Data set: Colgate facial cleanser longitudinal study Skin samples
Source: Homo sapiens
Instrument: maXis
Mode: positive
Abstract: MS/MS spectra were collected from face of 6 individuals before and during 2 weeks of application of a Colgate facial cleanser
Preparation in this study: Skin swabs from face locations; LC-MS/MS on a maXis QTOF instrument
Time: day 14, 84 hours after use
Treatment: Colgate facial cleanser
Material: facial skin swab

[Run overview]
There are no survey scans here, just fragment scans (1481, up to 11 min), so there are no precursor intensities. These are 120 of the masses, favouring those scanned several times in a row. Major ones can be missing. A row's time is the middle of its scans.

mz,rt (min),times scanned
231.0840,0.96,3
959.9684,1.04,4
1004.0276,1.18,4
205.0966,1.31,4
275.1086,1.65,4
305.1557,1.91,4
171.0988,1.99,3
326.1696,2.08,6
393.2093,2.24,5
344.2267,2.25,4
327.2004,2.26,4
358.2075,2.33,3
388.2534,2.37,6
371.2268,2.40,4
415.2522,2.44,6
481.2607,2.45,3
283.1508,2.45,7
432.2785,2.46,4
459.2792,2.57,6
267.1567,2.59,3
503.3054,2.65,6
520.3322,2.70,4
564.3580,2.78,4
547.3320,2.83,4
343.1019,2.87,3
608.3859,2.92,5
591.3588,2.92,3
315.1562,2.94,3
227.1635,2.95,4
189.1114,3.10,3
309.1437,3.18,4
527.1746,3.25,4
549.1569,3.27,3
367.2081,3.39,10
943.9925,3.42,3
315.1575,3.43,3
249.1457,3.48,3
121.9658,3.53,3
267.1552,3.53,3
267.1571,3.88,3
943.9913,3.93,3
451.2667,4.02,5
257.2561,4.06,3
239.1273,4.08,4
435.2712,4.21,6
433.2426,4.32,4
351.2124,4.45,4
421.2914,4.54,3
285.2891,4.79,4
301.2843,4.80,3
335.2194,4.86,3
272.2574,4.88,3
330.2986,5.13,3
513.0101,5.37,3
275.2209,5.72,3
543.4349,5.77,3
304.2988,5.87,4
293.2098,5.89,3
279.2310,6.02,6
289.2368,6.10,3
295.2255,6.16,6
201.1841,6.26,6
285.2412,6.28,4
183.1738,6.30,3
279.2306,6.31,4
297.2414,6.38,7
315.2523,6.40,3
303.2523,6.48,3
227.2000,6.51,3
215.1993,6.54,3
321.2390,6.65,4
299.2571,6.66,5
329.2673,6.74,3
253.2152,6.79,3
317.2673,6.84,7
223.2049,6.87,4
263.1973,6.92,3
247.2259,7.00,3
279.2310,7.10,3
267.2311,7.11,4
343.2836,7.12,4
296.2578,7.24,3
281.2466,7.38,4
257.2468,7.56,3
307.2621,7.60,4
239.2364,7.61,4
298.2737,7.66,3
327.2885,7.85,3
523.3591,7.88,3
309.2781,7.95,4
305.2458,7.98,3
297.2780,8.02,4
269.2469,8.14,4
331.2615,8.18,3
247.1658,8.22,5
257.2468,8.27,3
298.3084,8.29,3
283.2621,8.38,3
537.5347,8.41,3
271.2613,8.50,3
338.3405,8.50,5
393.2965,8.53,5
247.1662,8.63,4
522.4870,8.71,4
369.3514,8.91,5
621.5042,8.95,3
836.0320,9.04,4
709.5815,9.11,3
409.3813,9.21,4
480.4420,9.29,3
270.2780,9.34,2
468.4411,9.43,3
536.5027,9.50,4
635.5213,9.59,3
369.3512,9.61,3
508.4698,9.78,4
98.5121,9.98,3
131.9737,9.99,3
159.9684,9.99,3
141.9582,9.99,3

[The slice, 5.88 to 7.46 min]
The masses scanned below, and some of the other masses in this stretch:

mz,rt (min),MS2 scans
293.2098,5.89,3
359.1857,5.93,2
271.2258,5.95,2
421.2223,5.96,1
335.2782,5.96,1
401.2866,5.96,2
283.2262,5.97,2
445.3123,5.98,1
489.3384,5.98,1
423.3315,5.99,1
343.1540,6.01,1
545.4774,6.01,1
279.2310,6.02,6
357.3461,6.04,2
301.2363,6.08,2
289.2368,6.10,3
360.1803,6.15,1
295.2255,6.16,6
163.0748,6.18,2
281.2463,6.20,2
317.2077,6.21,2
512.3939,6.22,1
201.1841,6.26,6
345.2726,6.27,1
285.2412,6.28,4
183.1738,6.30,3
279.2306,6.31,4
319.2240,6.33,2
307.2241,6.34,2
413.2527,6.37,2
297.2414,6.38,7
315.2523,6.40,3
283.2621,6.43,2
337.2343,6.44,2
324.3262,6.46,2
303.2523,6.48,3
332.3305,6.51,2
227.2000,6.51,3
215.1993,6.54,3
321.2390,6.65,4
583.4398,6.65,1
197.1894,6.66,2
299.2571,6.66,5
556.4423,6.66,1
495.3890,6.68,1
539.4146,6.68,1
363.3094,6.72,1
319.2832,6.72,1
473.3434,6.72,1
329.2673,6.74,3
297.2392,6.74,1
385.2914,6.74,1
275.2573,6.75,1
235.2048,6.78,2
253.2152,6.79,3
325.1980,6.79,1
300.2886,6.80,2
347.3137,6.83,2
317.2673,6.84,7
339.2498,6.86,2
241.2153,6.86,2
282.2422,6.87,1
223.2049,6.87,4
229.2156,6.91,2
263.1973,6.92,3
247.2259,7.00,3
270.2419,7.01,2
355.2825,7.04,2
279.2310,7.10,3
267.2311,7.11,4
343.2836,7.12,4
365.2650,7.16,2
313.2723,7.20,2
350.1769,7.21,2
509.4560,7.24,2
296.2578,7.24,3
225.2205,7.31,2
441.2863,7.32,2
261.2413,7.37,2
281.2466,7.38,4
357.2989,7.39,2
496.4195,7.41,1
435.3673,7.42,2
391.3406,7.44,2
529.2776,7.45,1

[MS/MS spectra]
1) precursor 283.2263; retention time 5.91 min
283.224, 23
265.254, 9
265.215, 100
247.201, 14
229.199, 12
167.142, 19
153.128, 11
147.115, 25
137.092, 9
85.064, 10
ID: Likely formula C17H30O3 ([M+H]+, ion C17H31O3+). (p = 0.92).
Annotated peaks:
- 283.224 C17H31O3+ precursor
- 265.215 C17H29O2+ loss of H2O
- 167.142 C11H19O+
- 153.128 C10H17O+
- 147.115 C11H15+
- 85.064 C5H9O+

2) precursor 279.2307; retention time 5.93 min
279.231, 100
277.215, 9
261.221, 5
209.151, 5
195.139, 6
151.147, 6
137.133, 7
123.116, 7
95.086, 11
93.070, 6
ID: Likely formula C18H30O2 ([M+H]+, ion C18H31O2+). (p = 0.72).
Annotated peaks:
- 279.231 C18H31O2+ precursor
- 261.221 C18H29O+ loss of H2O
- 195.139 C12H19O2+ loss of C6H12
- 151.147 C11H19+
- 137.133 C10H17+
- 123.116 C9H15+
- 95.086 C7H11+
- 93.070 C7H9+

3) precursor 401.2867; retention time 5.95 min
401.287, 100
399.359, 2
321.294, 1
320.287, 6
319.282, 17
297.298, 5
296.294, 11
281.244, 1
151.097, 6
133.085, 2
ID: Likely formula C20H42O6 ([M+Na]+, ion C20H42NaO6+). This ion alone may not settle the call. (p = 0.76).
Annotated peaks:
- 401.287 C20H42NaO6+ precursor
- 319.282 C18H39O4+ loss of C2H3NaO2
- 281.244 C16H34NaO2+
- 151.097 C6H15O4+
- 133.085 C6H13O3+

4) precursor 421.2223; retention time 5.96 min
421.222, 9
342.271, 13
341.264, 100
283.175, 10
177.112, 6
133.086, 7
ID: Likely formula C18H38O7S ([M+Na]+, ion C18H38NaO7S+). (p = 0.98). Class: Organic sulfuric acids and derivatives.
Possible structures for C18H38O7S [M+Na]+ (probability):
- 2-[2-(2-dodecoxyethoxy)ethoxy]ethyl hydrogen sulfate, CCCCCCCCCCCCOCCOCCOCCOS(=O)(=O)O 0.46
- something else 0.54
Annotated peaks:
- 421.222 C18H38NaO7S+ precursor
- 341.264 C18H38NaO4+ loss of SO3
- 283.175 C12H27O7+
- 177.112 C8H17O4+
- 133.086 C6H13O3+

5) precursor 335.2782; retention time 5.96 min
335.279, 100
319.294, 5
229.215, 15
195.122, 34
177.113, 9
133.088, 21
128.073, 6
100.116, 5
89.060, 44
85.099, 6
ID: Likely formula C18H38O5 ([M+H]+, ion C18H39O5+). This scan alone may not settle the call. (p = 0.89).
Possible structures for C18H38O5 [M+H]+ (probability):
- 2-[2-[2-(2-decoxyethoxy)ethoxy]ethoxy]ethanol, CCCCCCCCCCOCCOCCOCCOCCO 0.31
- 2-[2-[2-[2-(3-methylnonoxy)ethoxy]ethoxy]ethoxy]ethanol, CCCCCCC(C)CCOCCOCCOCCOCCO 0.03
- 2-[2-[2-[2-(2-methylnonoxy)ethoxy]ethoxy]ethoxy]ethanol, CCCCCCCC(C)COCCOCCOCCOCCO 0.03
- 2-[2-[2-[2-(6-methylnonoxy)ethoxy]ethoxy]ethoxy]ethanol, CCCC(C)CCCCCOCCOCCOCCOCCO 0.03
- something else 0.60
Annotated peaks:
- 335.279 C18H39O5+ precursor
- 229.215 C14H29O2+
- 195.122 C8H19O5+

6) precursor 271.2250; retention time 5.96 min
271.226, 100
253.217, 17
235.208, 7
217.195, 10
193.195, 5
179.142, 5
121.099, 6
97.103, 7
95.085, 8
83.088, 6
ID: Likely formula C16H30O3 ([M+H]+, ion C16H31O3+). (p = 0.83).
Annotated peaks:
- 271.226 C16H31O3+ precursor
- 253.217 C16H29O2+ loss of H2O
- 217.195 C16H25+ loss of 3 H2O
- 193.195 C14H25+ loss of C2H6O3
- 95.085 C7H11+

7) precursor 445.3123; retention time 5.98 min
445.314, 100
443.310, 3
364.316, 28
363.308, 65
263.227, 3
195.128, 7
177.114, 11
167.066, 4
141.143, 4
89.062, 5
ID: Likely formula C22H46O7 ([M+Na]+, ion C22H46NaO7+). This ion alone may not settle the call. (p = 0.75).
Annotated peaks:
- 363.308 C20H43O5+ loss of C2H3NaO2

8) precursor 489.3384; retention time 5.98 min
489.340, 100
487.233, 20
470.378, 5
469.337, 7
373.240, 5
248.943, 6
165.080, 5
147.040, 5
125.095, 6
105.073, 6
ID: Ion formula probably C24H50NaO8+. This ion alone may not settle the call.

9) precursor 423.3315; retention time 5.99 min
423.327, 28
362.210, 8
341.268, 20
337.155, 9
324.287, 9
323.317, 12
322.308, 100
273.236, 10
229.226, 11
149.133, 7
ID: Comes out with scan 7, and together they fit one molecule, C22H46O7, as [M+Na]+ there and [M+H]+ here. That would make the ion C22H47O7+.

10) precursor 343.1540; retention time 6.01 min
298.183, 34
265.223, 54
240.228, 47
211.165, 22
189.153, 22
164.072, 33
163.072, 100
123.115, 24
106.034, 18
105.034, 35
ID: Ion formula probably C20H23O5+. Much of the strong signal is not assigned to this ion.

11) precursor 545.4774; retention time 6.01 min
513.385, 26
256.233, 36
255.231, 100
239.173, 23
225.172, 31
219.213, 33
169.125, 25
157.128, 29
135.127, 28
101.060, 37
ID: Ion formula probably C32H65O6+. Much of the strong signal is not assigned to this ion.

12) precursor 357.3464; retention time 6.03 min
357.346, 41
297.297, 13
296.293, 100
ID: Ion formula probably C21H45N2O2+. This ion alone may not settle the call. (p = 0.51).
Annotated peaks:
- 357.346 C21H45N2O2+ precursor
- 296.293 C19H38NO+ loss of C2H7NO

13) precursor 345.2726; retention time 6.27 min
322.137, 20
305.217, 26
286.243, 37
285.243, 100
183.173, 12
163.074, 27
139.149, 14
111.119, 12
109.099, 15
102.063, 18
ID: Small ions: 139.149 C10H19+.

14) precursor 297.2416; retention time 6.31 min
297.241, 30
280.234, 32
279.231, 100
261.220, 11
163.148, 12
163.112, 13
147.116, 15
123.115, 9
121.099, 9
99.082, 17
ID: Likely formula C18H32O3 ([M+H]+, ion C18H33O3+). (p = 0.90). Class: Fatty Acyls.
Annotated peaks:
- 297.241 C18H33O3+ precursor
- 279.231 C18H31O2+ loss of H2O
- 261.220 C18H29O+ loss of 2 H2O
- 163.148 C12H19+
- 163.112 C11H15O+
- 147.116 C11H15+

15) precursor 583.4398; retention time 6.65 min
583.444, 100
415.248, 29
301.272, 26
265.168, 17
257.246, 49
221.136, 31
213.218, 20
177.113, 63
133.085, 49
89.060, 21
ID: Tentatively Polidocanol, CCCCCCCCCCCCOCCOCCOCCOCCOCCOCCOCCOCCOCCO or a related isomer (C30H62O10, [M+H]+). (p = 0.61). Class: Organooxygen compounds.
Annotated peaks:
- 583.444 C30H63O10+ precursor
- 301.272 C18H37O3+
- 257.246 C16H33O2+
- 221.136 C10H21O5+
- 177.113 C8H17O4+
- 133.085 C6H13O3+
- 89.060 C4H9O2+

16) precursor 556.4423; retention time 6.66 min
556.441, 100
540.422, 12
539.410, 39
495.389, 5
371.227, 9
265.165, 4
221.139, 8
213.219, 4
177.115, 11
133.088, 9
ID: The ion is C28H62NO9+.

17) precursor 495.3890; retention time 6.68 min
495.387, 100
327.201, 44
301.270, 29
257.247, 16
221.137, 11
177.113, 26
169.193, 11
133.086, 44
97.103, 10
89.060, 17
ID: Likely formula C26H54O8 ([M+H]+, ion C26H55O8+). This scan alone may not settle the call. (p = 0.84).
Possible structures for C26H54O8 [M+H]+ (probability):
- Dodecylheptaglycol, CCCCCCCCCCCCOCCOCCOCCOCCOCCOCCOCCO 0.31
- CCCCCCOCCOCCOCCOCCOCCOCCOCCOCCCCCC 0.05
- CCCCCCCOCCOCCOCCOCCOCCOCCOCCOCCCCC 0.03
- CCCCCCCC(CCCC)OCCOCCOCCOCCOCCOCCOCCO 0.03
- something else 0.58
Annotated peaks:
- 495.387 C26H55O8+ precursor
- 327.201 C14H31O8+
- 257.247 C16H33O2+
- 221.137 C10H21O5+
- 177.113 C8H17O4+
- 133.086 C6H13O3+
- 89.060 C4H9O2+

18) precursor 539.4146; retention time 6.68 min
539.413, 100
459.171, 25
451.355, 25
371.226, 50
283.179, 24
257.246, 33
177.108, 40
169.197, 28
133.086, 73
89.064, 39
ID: The ion is C28H59O9+. This scan alone may not settle the call. Much of the strong signal is not assigned to this ion.

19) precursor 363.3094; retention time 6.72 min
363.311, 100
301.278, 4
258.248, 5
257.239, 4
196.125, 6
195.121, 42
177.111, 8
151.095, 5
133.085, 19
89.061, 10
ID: Likely 3,6,9,12-Tetraoxatetracosan-1-ol, CCCCCCCCCCCCOCCOCCOCCOCCO or a close isomer (C20H42O5, [M+H]+). (p = 0.75). Class: Organooxygen compounds.
Possible structures for C20H42O5 [M+H]+ (probability):
- 3,6,9,12-Tetraoxatetracosan-1-ol, CCCCCCCCCCCCOCCOCCOCCOCCO 0.43
- something else 0.57
Annotated peaks:
- 363.311 C20H43O5+ precursor
- 195.121 C8H19O5+

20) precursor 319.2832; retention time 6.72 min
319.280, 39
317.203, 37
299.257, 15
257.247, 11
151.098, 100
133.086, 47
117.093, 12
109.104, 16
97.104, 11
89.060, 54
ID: The ion is C18H39O4+. This scan alone may not settle the call.

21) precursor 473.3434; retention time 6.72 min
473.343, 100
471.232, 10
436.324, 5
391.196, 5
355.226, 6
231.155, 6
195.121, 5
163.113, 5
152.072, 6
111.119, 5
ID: The ion is C24H50NaO7+. This ion alone may not settle the call.

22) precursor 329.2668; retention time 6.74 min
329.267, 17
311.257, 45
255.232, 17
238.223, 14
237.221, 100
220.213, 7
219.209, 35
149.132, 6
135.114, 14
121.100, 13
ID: Tentatively the lipid MG 16:1 (C19H36O4, [M+H]+). (p = 0.65).
Annotated peaks:
- 329.267 C19H37O4+ precursor
- 311.257 C19H35O3+ loss of H2O
- 255.232 C16H31O2+ loss of C3H6O2
- 237.221 C16H29O+ loss of C3H8O3
- 219.209 C16H27+
- 149.132 C11H17+
- 121.100 C9H13+

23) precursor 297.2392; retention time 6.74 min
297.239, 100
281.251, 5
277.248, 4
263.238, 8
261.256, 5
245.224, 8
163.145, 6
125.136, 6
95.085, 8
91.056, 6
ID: Small ions: 95.085 C7H11+.

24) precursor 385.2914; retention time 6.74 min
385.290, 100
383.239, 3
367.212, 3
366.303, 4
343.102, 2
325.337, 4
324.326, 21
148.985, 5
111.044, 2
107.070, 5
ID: Comes out with scan 19, and together they fit one molecule, C20H42O5, as [M+H]+ there and [M+Na]+ here. So this ion is probably C20H42NaO5+.

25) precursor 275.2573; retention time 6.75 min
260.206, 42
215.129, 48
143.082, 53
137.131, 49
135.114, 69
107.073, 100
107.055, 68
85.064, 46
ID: The ion is C16H35O3+. This scan alone may not settle the call.

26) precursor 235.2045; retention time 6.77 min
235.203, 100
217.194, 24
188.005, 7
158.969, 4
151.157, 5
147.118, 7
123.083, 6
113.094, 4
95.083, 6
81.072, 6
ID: Neutral losses: H2O to 217.194. Ranked ion formulas (unconfirmed): C16H27O+, score 0.65.

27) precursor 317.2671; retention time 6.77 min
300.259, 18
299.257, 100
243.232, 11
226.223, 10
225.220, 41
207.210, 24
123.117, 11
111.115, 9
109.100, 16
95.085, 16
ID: Probably MG 15:0, C18H36O4, as [M+H]+. (p = 0.80).
Annotated peaks:
- 299.257 C18H35O3+ loss of H2O
- 243.232 C15H31O2+ loss of C3H6O2
- 225.220 C15H29O+ loss of C3H8O3
- 207.210 C15H27+
- 123.117 C9H15+
- 111.115 C8H15+
- 109.100 C8H13+
- 95.085 C7H11+

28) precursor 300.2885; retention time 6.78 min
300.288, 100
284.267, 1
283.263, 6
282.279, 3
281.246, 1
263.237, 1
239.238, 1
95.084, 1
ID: Tentatively Palmitoylethanolamide, CCCCCCCCCCCCCCCC(=O)NCCO or a related isomer (C18H37NO2, [M+H]+). (p = 0.70). Class: Organonitrogen compounds.
Annotated peaks:
- 300.288 C18H38NO2+ precursor
- 283.263 C18H35O2+ loss of NH3
- 282.279 C18H36NO+ loss of H2O
- 239.238 C16H31O+ loss of C2H7NO

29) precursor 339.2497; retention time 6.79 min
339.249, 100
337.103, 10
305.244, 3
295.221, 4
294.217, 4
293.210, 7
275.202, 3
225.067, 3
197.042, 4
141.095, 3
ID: Comes out with scan 27, and the two masses fit one molecule, C18H36O4, as [M+H]+ there and [M+Na]+ here. From this scan alone: Neutral losses: C2H6O to 293.210.

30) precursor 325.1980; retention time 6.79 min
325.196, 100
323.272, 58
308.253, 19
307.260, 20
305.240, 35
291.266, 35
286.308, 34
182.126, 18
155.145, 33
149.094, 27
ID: The ion is C16H30NaO5+. This ion alone may not settle the call. Much of the strong signal is not assigned to this ion.

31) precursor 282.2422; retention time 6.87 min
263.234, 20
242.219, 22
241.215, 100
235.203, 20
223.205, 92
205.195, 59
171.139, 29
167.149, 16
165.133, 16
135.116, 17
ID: The ion is C17H32NO2+. (p = 0.99).
Possible structures for C17H28O2 [M+NH4]+ (probability):
- Cedryl acetate, CC(=O)OC1(C)CCC23CC1C(C)(C)C2CCC3C 0.10
- 3,7,11-Trimethyl-2,6,10-dodecatrienyl acetate, CC(=O)OCC=C(C)CCC=C(C)CCC=C(C)C 0.06
- Guaiol acetate, CC(=O)OC(C)(C)C1CCC(C)C2=C(C1)C(C)CC2 0.05
- something else 0.79
Annotated peaks:
- 241.215 C15H29O2+ loss of C2H3N
- 223.205 C15H27O+ loss of C2H5NO
- 205.195 C15H25+ loss of C2H7NO2
- 171.139 C10H19O2+
- 135.116 C10H15+

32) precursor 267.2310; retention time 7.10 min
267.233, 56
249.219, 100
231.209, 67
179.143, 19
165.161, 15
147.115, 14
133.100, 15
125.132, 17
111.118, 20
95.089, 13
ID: The ion is C17H31O2+. (p = 0.99).
Possible structures for C17H30O2 [M+H]+ (probability):
- 5-[(Z)-tridec-5-enyl]oxolan-2-one, CCCCCCCC=CCCCCC1CCC(=O)O1 0.19
- 5-[(E)-tridec-4-enyl]oxolan-2-one, CCCCCCCCC=CCCCC1CCC(=O)O1 0.08
- 5-[4-(2,4-diethylcyclopentyl)butyl]oxolan-2-one, CCC1CC(CC)C(CCCCC2CCC(=O)O2)C1 0.05
- something else 0.68
Annotated peaks:
- 267.233 C17H31O2+ precursor
- 249.219 C17H29O+ loss of H2O
- 231.209 C17H27+ loss of 2 H2O
- 179.143 C12H19O+ loss of C5H12O
- 133.100 C10H13+
- 125.132 C9H17+
- 111.118 C8H15+

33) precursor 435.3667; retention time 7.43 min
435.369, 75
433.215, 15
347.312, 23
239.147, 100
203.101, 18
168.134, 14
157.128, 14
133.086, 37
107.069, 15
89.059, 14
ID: Ion formula probably C24H51O6+. (p = 0.58).
Possible structures for C24H50O6 [M+H]+ (probability):
- CCCCCCCCCCCCCCOCCOCCOCCOCCOCCO 0.36
- CCCCCCCCOCCOCCOCCOCCOCCOCCCCCC 0.05
- CCCCCCCOCCOCCOCCOCCOCCOCCCCCCC 0.04
- something else 0.55
Annotated peaks:
- 435.369 C24H51O6+ precursor
- 347.312 C20H43O4+ loss of C4H8O2
- 239.147 C10H23O6+
- 107.069 C4H11O3+

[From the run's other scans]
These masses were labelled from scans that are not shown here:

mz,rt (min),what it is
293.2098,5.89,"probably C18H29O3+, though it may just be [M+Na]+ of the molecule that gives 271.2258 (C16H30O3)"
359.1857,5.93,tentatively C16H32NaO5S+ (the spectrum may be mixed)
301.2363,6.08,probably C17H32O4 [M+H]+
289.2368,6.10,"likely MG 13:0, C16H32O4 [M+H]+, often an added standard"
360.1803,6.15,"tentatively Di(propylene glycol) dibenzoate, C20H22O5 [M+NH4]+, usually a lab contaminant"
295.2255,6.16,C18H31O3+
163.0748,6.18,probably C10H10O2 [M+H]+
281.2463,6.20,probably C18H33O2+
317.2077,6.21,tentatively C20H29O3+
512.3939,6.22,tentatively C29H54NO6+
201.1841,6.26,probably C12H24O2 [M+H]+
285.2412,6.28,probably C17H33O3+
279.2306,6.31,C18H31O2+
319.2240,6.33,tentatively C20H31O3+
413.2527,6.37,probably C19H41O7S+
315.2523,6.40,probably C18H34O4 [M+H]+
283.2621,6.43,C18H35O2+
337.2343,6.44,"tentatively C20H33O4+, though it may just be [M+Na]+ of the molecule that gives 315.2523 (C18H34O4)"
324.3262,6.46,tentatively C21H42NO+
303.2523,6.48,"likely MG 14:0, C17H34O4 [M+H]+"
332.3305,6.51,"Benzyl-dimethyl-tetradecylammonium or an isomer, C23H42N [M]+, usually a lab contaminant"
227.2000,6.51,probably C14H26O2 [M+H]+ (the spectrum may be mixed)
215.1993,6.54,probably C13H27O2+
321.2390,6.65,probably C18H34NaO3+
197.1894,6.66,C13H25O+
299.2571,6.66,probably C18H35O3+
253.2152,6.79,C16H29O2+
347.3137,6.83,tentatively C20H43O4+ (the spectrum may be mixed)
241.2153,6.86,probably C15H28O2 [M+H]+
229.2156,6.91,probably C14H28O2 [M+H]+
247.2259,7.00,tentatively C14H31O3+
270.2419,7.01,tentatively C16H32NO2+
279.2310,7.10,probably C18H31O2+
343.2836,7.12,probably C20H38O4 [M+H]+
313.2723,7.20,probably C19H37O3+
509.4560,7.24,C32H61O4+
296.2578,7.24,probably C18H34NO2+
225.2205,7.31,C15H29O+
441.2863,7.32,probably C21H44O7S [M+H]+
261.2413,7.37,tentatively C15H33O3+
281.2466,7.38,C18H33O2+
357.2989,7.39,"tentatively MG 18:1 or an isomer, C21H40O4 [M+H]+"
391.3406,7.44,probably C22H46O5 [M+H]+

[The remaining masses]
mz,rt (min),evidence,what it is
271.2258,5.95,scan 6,probably C16H30O3 [M+H]+
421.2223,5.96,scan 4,probably C18H38O7S [M+Na]+
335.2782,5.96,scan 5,probably C18H38O5 [M+H]+
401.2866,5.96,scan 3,probably C20H42O6 [M+Na]+
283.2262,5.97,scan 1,probably C17H30O3 [M+H]+
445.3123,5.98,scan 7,probably C22H46O7 [M+Na]+
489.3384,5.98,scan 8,tentatively C24H50NaO8+
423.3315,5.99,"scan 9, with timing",probably [M+H]+ of the molecule that gives 445.3123 (C22H46O7)
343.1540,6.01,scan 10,tentatively C20H23O5+ (the spectrum may be mixed)
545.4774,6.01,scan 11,tentatively C32H65O6+ (the spectrum may be mixed)
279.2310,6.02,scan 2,probably C18H30O2 [M+H]+
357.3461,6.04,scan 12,tentatively C21H45N2O2+
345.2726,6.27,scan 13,unlabelled
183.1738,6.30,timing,probably [M+H-H2O]+ of the molecule that gives 201.1841 (C12H24O2)
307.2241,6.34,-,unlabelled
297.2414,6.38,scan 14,probably C18H32O3 [M+H]+
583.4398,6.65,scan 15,"tentatively Polidocanol or an isomer, C30H62O10 [M+H]+, usually a lab contaminant"
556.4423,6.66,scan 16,probably C28H62NO9+
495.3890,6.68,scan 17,probably C26H54O8 [M+H]+
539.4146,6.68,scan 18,probably C28H59O9+ (the spectrum may be mixed)
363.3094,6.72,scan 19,"likely 3,6,9,12-Tetraoxatetracosan-1-ol or an isomer, C20H42O5 [M+H]+, usually a lab contaminant"
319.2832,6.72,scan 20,probably C18H39O4+
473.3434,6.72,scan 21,probably C24H50NaO7+
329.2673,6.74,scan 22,"tentatively MG 16:1, C19H36O4 [M+H]+"
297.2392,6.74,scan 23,unlabelled
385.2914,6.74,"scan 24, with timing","probably [M+Na]+ of the molecule that gives 363.3094 (likely 3,6,9,12-Tetraoxatetracosan-1-ol or an isomer), usually a lab contaminant"
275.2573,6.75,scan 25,probably C16H35O3+
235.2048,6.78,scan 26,unlabelled
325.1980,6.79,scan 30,probably C16H30NaO5+ (the spectrum may be mixed)
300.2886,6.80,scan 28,"tentatively Palmitoylethanolamide or an isomer, C18H37NO2 [M+H]+"
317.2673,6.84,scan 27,"likely MG 15:0, C18H36O4 [M+H]+"
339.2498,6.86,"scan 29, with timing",probably [M+Na]+ of the molecule that gives 317.2673 (likely MG 15:0)
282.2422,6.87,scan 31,C17H32NO2+
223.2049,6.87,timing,probably [M+H-H2O]+ of the molecule that gives 241.2153 (C15H28O2)
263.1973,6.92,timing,probably [M+Na]+ of the molecule that gives 241.2153 (C15H28O2)
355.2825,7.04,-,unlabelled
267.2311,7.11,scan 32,C17H31O2+
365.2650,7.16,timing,probably [M+Na]+ of the molecule that gives 343.2836 (C20H38O4)
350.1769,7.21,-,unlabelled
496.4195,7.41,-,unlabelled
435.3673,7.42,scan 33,tentatively C24H51O6+
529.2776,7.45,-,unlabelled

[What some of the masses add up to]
- At 5.98 min, 2 masses probably come from one molecule, C22H46O7: 445.3123 [M+Na]+ and 423.3315 [M+H]+.
- At 6.26 min, 2 masses probably come from one molecule, C12H24O2: 201.1841 [M+H]+ and 183.1738 [M+H-H2O]+.
- At 6.72 min, 2 masses probably come from one molecule, likely 3,6,9,12-Tetraoxatetracosan-1-ol or an isomer (C20H42O5), usually a lab contaminant: 363.3094 [M+H]+ and 385.2914 [M+Na]+.
- At 6.84 min, 2 masses probably come from one molecule, likely MG 15:0 (C18H36O4): 317.2673 [M+H]+ and 339.2498 [M+Na]+.
- At 6.86 min, 3 masses probably come from one molecule, C15H28O2: 241.2153 [M+H]+, 263.1973 [M+Na]+ and 223.2049 [M+H-H2O]+.
- At 7.12 min, 2 masses probably come from one molecule, C20H38O4: 343.2836 [M+H]+ and 365.2650 [M+Na]+.